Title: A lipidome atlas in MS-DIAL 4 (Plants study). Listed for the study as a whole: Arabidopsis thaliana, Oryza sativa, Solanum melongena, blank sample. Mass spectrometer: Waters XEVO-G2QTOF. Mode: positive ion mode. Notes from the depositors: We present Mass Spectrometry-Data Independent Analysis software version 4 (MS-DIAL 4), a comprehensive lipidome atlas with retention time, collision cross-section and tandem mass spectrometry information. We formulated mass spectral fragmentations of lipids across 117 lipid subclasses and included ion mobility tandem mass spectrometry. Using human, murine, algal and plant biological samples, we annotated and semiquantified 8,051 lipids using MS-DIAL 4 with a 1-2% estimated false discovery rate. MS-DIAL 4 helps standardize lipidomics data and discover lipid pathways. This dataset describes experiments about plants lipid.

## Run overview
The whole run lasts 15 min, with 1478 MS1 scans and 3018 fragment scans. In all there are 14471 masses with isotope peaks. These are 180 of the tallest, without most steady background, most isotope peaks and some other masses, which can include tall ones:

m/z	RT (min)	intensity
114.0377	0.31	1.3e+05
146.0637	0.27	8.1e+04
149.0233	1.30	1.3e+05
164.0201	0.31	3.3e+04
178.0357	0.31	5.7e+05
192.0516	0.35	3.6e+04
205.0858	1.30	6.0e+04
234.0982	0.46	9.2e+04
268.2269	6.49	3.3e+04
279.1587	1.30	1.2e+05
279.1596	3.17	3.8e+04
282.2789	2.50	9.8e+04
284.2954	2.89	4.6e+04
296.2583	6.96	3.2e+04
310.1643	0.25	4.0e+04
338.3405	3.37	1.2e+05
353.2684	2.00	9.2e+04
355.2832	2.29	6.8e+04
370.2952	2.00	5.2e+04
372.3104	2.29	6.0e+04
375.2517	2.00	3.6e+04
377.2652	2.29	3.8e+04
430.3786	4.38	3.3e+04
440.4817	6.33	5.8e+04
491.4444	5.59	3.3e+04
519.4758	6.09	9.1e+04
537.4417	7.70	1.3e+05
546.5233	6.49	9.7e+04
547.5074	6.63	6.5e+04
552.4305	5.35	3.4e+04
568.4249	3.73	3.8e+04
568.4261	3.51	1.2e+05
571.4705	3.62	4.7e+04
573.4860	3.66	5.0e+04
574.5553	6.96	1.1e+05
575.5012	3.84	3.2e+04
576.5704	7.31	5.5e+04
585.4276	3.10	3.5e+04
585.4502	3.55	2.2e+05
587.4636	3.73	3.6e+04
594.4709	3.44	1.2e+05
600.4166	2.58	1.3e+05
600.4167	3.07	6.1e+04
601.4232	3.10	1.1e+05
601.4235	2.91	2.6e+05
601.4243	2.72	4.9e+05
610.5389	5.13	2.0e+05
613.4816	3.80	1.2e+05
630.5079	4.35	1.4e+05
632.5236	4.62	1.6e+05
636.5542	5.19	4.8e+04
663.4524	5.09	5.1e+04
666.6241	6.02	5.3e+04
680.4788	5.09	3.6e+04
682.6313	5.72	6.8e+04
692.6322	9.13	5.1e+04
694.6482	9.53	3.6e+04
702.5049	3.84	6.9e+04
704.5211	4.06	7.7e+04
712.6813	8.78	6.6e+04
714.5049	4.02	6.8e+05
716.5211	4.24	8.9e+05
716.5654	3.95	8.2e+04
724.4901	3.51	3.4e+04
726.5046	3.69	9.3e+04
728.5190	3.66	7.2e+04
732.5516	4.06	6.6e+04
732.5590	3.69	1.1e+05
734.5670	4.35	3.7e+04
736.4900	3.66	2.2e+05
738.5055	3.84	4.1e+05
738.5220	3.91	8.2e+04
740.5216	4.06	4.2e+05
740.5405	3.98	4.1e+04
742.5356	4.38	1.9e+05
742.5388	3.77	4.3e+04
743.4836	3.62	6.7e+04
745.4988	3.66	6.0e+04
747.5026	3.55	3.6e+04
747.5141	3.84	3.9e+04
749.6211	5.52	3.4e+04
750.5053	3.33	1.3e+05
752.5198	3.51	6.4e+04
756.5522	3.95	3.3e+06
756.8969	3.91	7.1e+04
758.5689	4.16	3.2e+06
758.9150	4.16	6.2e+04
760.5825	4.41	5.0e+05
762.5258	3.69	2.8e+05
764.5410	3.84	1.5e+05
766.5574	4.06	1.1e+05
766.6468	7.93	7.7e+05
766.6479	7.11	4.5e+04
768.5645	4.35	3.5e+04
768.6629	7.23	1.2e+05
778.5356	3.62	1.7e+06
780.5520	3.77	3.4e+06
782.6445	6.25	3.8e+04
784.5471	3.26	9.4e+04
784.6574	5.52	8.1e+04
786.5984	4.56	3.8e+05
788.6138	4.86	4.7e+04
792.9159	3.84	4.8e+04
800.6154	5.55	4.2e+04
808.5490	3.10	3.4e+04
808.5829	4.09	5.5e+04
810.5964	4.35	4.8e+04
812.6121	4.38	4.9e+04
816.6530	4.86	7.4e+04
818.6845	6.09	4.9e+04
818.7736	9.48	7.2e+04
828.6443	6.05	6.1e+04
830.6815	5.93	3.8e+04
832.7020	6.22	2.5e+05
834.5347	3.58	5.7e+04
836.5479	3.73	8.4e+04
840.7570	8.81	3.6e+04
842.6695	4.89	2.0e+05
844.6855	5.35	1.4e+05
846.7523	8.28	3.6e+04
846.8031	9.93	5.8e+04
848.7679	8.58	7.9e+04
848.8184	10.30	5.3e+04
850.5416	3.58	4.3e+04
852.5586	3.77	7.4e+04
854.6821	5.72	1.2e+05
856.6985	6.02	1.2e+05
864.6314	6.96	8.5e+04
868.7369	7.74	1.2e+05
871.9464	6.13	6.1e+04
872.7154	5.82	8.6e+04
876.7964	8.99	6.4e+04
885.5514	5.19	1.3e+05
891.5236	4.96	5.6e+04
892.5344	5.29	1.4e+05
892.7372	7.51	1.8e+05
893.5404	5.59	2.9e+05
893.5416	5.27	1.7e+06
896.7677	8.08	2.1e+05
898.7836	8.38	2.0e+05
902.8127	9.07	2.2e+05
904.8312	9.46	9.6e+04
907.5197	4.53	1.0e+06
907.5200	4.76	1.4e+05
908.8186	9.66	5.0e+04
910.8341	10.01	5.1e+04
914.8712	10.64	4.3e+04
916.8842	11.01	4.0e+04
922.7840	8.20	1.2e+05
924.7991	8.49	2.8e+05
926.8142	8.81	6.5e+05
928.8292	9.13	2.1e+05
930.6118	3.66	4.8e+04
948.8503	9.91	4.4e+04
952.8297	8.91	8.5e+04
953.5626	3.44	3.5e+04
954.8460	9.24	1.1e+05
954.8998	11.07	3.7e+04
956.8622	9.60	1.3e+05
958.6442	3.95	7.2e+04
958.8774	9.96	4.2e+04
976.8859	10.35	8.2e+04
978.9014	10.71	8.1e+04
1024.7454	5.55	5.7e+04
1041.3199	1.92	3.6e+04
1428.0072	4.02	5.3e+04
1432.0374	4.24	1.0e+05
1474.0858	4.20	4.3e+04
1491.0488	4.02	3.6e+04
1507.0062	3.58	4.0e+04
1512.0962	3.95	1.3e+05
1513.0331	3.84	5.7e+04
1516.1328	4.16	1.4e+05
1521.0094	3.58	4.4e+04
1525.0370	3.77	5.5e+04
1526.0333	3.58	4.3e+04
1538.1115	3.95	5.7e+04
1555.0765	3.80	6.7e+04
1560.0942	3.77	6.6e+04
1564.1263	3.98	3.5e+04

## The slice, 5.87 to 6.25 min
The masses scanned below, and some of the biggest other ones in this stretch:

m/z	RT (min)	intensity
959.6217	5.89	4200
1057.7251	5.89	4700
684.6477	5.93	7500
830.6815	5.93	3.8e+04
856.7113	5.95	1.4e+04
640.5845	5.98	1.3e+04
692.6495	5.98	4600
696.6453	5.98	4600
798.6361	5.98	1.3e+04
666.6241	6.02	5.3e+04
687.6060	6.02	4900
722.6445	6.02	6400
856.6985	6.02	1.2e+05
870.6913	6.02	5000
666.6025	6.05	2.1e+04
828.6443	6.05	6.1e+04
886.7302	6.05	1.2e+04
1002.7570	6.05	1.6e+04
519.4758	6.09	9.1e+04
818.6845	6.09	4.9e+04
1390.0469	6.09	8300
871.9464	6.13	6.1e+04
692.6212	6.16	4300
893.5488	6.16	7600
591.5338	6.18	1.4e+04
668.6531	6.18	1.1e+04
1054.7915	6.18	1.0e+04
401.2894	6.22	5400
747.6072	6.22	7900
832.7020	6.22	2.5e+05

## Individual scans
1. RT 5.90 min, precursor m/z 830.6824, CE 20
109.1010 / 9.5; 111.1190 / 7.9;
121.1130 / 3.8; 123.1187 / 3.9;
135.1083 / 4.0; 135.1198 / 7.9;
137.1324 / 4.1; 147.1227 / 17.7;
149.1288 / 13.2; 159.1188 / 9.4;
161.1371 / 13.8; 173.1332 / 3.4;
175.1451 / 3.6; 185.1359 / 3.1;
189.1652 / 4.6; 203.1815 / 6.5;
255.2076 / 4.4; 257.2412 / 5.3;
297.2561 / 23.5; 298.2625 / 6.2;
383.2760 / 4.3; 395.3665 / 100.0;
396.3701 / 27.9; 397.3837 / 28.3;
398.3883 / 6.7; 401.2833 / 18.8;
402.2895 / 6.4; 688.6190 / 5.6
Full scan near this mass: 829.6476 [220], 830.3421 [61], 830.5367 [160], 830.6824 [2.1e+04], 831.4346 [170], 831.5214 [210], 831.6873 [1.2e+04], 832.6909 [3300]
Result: Likely formula C51H88O7 ([M+NH4]+, ion C51H92NO7+). Class: Steroids and steroid derivatives.
Peaks: 109.1010 C8H13+; 137.1324 C10H17+; 189.1652 C14H21+; 383.2760 C29H35+; 395.3665 C29H47+; 397.3837 C29H49+; 401.2833 C29H37O+

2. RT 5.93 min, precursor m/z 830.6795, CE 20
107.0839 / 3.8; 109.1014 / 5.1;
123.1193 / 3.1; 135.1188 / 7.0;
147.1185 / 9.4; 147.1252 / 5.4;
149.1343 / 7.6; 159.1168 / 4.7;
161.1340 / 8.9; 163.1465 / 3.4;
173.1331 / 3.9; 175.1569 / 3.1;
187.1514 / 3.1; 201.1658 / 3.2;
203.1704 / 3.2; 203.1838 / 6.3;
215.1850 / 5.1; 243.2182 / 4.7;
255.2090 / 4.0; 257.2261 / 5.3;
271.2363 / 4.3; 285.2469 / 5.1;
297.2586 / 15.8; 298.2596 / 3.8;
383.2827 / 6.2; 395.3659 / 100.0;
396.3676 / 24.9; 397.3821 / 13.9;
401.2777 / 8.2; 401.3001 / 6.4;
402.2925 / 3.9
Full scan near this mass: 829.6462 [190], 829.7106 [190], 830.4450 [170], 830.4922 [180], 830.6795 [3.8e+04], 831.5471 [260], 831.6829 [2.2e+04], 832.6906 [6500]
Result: Level 3: C51H88O7 | [M+NH4]+ | CCCCCCCCCCCCCCCC(=O)OCC1OC(OC2CCC3(C)C(=CCC4C3CCC3(C)C(C(C)C=CC(CC)C(C)C)CCC43)C2)C(O)C(O)C1O or isomer Chain isomers are possible. Class: Lipids and lipid-like molecules > Steroids and steroid derivatives.
Peaks: 109.1014 C8H13+; 159.1168 C12H15+; 161.1340 C12H17+; 173.1331 C13H17+; 257.2261 C19H29+; 297.2586 C22H33+; 395.3659 C29H47+

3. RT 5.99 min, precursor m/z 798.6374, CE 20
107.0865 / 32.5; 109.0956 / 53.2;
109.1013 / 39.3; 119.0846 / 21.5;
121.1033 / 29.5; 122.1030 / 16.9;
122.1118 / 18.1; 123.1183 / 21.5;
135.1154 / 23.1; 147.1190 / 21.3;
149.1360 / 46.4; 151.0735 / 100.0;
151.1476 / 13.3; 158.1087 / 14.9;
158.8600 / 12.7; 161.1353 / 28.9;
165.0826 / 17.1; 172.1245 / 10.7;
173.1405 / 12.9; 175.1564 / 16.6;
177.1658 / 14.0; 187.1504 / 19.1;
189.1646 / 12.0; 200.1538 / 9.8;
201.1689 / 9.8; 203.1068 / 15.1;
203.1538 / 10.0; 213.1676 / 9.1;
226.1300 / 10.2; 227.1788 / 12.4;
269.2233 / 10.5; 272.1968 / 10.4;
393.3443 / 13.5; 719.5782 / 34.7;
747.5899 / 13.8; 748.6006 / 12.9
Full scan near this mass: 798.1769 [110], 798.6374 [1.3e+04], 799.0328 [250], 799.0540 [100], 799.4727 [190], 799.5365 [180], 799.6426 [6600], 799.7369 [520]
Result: By mass alone: 109.1013 C8H13+, 107.0865 C8H11+. No confident formula. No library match.

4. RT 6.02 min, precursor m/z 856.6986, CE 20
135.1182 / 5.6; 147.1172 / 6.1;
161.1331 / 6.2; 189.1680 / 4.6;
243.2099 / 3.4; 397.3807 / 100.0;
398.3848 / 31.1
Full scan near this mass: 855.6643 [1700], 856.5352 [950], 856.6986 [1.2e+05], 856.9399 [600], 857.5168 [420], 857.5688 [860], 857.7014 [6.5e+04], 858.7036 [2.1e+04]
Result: Best ion formula, uncertain: C53H94NO7+. This scan alone may not settle the call.

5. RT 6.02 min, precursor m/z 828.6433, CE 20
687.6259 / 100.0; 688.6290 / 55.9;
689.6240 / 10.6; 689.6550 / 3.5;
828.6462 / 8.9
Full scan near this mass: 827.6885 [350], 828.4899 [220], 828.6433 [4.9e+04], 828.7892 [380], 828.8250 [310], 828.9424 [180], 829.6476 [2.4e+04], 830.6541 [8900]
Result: [M+H]+ of PE 42:2, C47H90NO8P (rule-based lipid annotation).
Peaks: 688.6290 C44H82NO4+; 689.6240 C41H86O5P+; 828.6462 precursor

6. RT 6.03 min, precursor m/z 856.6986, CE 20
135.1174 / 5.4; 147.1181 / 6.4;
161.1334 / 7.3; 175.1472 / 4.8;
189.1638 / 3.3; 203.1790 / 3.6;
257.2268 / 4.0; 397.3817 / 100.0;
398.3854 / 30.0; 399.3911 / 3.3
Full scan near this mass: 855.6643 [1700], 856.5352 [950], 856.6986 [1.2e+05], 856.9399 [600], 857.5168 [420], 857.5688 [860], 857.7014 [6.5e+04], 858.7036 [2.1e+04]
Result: [M+NH4]+ of C53H90O7; a weak lead is CCCCCC=CCC=CCCCCCCCC(=O)OCC1OC(OC2CCC3(C)C(=CCC4C3CCC3(C)C(C(C)CCC(CC)C(C)C)CCC43)C2)C(O)C(O)C1O or something close to it. Class: Steroids and steroid derivatives.
Peaks: 147.1181 C11H15+; 161.1334 C12H17+; 397.3817 C29H49+

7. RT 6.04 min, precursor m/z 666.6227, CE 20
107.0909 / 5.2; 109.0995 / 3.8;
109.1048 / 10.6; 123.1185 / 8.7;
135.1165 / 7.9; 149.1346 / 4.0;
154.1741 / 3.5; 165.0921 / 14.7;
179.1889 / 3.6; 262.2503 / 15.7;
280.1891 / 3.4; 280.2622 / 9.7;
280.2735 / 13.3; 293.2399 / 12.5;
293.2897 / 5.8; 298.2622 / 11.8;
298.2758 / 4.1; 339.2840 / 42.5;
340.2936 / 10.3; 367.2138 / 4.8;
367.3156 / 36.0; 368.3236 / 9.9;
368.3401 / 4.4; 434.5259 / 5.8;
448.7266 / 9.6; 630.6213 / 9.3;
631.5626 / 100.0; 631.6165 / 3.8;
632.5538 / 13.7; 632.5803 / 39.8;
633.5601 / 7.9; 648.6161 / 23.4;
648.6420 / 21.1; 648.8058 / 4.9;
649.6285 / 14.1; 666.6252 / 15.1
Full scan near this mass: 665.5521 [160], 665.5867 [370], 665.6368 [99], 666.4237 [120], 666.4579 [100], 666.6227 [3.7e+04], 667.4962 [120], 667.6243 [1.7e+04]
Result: Mass differences fit H2O to 648.6161. No confident formula. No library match.

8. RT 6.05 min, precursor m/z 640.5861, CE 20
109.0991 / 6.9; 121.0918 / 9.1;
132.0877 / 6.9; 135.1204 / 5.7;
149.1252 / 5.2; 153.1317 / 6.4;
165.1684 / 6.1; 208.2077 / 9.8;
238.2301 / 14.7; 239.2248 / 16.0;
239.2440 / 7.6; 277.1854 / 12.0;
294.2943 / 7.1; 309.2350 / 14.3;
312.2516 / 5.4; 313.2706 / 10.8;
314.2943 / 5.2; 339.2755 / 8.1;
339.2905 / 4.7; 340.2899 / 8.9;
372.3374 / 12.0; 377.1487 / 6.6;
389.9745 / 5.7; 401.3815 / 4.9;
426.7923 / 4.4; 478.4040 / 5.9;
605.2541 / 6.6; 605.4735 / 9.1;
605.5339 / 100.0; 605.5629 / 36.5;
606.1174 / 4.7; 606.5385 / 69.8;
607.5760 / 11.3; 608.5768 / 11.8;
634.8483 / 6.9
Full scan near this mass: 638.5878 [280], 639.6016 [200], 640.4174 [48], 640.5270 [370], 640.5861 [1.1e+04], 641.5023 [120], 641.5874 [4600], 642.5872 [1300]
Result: Best ion formula, uncertain: C39H78NO5+. Much of the strong signal is not assigned to this ion.

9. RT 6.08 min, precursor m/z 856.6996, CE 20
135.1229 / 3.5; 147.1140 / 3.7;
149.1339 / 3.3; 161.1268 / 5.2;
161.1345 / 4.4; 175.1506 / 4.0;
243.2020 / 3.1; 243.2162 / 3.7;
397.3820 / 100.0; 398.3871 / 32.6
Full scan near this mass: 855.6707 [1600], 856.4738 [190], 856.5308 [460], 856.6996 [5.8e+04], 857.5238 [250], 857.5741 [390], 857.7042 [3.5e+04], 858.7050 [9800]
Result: [M+NH4]+ of C53H90O7; a weak lead is CCCCCC=CCC=CCCCCCCCC(=O)OCC1OC(OC2CCC3(C)C(=CCC4C3CCC3(C)C(C(C)CCC(CC)C(C)C)CCC43)C2)C(O)C(O)C1O or something close to it. This scan alone may not settle the call.
Possible structures for C53H90O7 [M+NH4]+ (probability): 14% CCCCCC=CCC=CCCCCCCCC(=O)OCC1OC(OC2CCC3(C)C(=CCC4C3CCC3(C)C(C(C)CCC(CC)C(C)C)CCC43)C2)C(O)C(O)C1O; 86% not listed
Peaks: 397.3820 C29H49+

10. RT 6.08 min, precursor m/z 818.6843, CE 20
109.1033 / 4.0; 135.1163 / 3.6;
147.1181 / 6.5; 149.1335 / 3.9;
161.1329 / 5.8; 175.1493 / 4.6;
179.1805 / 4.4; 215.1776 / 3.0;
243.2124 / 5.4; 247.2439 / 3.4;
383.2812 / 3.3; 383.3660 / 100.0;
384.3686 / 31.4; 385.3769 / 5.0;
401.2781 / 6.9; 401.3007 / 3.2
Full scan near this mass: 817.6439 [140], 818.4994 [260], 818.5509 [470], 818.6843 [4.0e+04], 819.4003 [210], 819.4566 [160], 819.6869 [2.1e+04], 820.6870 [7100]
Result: [M+NH4]+ of C50H88O7; a weak lead is CCCCCCCCCCCCCCCC(=O)OCC1OC(OC2CCC3(C)C(=CCC4C3CCC3(C)C(C(C)CCC(C)C(C)C)CCC43)C2)C(O)C(O)C1O or something close to it. Class: Steroids and steroid derivatives.
Peaks: 147.1181 C11H15+; 161.1329 C12H17+; 175.1493 C13H19+; 179.1805 C13H23+; 243.2124 C18H27+; 383.3660 C28H47+

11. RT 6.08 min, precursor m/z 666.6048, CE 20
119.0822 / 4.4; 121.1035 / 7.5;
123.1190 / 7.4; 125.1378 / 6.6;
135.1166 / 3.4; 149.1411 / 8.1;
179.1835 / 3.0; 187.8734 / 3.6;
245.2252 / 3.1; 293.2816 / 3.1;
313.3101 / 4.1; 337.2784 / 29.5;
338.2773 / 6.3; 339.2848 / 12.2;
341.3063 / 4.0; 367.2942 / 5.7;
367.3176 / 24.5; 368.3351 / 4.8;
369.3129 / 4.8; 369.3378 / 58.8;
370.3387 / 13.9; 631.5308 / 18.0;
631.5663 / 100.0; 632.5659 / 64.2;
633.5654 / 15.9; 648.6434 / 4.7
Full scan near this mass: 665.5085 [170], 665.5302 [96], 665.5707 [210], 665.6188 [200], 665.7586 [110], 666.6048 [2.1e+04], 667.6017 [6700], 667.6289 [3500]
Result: The ion is C41H80NO5+. This scan alone may not settle the call.
Peaks: 313.3101 C20H41O2+; 337.2784 C24H35N+•; 369.3378 C23H45O3+; 631.5663 C41H75O4+ (H2O + NH3 lost); 632.5659 C40H74NO4+

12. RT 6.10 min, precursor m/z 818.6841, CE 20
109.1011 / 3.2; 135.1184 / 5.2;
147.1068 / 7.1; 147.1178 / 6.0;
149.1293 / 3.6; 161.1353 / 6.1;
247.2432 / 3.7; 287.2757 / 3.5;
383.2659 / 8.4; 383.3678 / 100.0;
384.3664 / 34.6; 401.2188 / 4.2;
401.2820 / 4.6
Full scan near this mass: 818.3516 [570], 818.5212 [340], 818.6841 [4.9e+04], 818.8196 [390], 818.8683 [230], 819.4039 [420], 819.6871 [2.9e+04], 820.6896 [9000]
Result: [M+NH4]+ of C50H88O7; a weak lead is CCCCCCCCCCCCCCCC(=O)OCC1OC(OC2CCC3(C)C(=CCC4C3CCC3(C)C(C(C)CCC(C)C(C)C)CCC43)C2)C(O)C(O)C1O or something close to it. Class: Steroids and steroid derivatives. This scan alone may not settle the call.
Possible structures for C50H88O7 [M+NH4]+ (probability): 40% CCCCCCCCCCCCCCCC(=O)OCC1OC(OC2CCC3(C)C(=CCC4C3CCC3(C)C(C(C)CCC(C)C(C)C)CCC43)C2)C(O)C(O)C1O; 60% not listed
Peaks: 147.1178 C11H15+; 383.3678 C28H47+

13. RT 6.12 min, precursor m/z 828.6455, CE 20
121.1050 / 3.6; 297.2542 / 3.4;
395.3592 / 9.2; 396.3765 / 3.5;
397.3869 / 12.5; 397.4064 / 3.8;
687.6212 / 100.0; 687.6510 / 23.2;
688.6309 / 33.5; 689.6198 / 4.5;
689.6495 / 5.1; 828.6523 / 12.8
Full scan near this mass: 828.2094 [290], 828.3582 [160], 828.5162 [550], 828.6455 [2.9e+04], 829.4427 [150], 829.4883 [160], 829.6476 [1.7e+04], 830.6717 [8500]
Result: Likely formula C47H90NO8P ([M+H]+, ion C47H91NO8P+). Class: Glycerophospholipids.
Peaks: 689.6198 C41H86O5P+; 689.6495 C45H85O4+; 828.6523 precursor

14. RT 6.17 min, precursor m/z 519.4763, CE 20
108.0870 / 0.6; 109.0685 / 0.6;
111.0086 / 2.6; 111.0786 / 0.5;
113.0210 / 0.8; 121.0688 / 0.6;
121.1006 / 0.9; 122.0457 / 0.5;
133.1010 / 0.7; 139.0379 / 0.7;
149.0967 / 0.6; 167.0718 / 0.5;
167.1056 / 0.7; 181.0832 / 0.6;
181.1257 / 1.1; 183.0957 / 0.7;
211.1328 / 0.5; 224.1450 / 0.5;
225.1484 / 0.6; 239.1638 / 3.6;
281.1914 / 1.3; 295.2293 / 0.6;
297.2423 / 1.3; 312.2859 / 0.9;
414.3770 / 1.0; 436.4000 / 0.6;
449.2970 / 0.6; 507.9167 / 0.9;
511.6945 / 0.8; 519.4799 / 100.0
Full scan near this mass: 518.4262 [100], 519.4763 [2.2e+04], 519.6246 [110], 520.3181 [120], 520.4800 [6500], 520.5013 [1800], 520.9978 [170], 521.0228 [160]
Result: By mass alone: 167.0718 C9H11O3+, 133.1010 C10H13+, 111.0086 C5H3O3+. Tentative formulas, best first: C34H63O3+ 0.43. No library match.

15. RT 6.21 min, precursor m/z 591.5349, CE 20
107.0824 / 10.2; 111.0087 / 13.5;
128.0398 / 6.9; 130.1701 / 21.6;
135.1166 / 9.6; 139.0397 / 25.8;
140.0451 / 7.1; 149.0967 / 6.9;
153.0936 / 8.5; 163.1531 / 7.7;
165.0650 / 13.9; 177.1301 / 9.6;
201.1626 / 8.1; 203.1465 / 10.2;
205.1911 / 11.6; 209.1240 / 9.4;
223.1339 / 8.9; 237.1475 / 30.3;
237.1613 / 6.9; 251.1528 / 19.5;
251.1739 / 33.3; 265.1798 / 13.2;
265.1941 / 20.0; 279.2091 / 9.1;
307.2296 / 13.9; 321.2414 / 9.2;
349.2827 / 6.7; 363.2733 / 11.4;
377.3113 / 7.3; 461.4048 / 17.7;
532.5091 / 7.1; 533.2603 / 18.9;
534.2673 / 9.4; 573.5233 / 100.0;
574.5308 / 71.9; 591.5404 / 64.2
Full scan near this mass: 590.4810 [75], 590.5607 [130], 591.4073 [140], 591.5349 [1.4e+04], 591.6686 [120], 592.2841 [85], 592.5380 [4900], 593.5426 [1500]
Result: Best ion formula, uncertain: C38H71O4+.
Peaks: 111.0087 C5H3O3+; 139.0397 C7H7O3+; 149.0967 C10H13O+; 223.1339 C13H19O3+; 265.1798 C16H25O3+; 307.2296 C19H31O3+; 321.2414 C20H33O3+; 573.5233 C38H69O3+ (H2O lost); 574.5308 C38H70O3+•; 591.5404 precursor

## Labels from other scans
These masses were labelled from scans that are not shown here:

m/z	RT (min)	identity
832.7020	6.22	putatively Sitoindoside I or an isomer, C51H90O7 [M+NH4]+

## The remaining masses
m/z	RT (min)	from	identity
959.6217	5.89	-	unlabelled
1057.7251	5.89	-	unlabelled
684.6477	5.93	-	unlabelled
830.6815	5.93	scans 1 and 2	tentatively CCCCCCCCCCCCCCCC(=O)OCC1OC(OC2CCC3(C)C(=CCC4C3CCC3(C)C(C(C)C=CC(CC)C(C)C)CCC43)C2)C(O)C(O)C1O or an isomer, C51H88O7 [M+NH4]+
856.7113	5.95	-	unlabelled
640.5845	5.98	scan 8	tentatively C39H78NO5+ (the spectrum may be mixed)
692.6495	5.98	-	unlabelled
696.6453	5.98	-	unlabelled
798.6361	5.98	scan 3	unlabelled
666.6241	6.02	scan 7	unlabelled
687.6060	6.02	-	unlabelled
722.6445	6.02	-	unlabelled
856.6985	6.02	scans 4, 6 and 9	tentatively CCCCCC=CCC=CCCCCCCCC(=O)OCC1OC(OC2CCC3(C)C(=CCC4C3CCC3(C)C(C(C)CCC(CC)C(C)C)CCC43)C2)C(O)C(O)C1O or an isomer, C53H90O7 [M+NH4]+
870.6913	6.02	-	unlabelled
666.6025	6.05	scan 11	probably C41H80NO5+
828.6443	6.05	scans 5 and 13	PE 42:2, C47H90NO8P [M+H]+
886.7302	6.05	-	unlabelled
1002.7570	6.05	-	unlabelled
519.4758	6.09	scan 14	unlabelled
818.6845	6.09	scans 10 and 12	tentatively CCCCCCCCCCCCCCCC(=O)OCC1OC(OC2CCC3(C)C(=CCC4C3CCC3(C)C(C(C)CCC(C)C(C)C)CCC43)C2)C(O)C(O)C1O or an isomer, C50H88O7 [M+NH4]+
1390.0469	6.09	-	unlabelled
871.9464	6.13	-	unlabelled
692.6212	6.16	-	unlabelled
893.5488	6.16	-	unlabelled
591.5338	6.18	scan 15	tentatively C38H71O4+
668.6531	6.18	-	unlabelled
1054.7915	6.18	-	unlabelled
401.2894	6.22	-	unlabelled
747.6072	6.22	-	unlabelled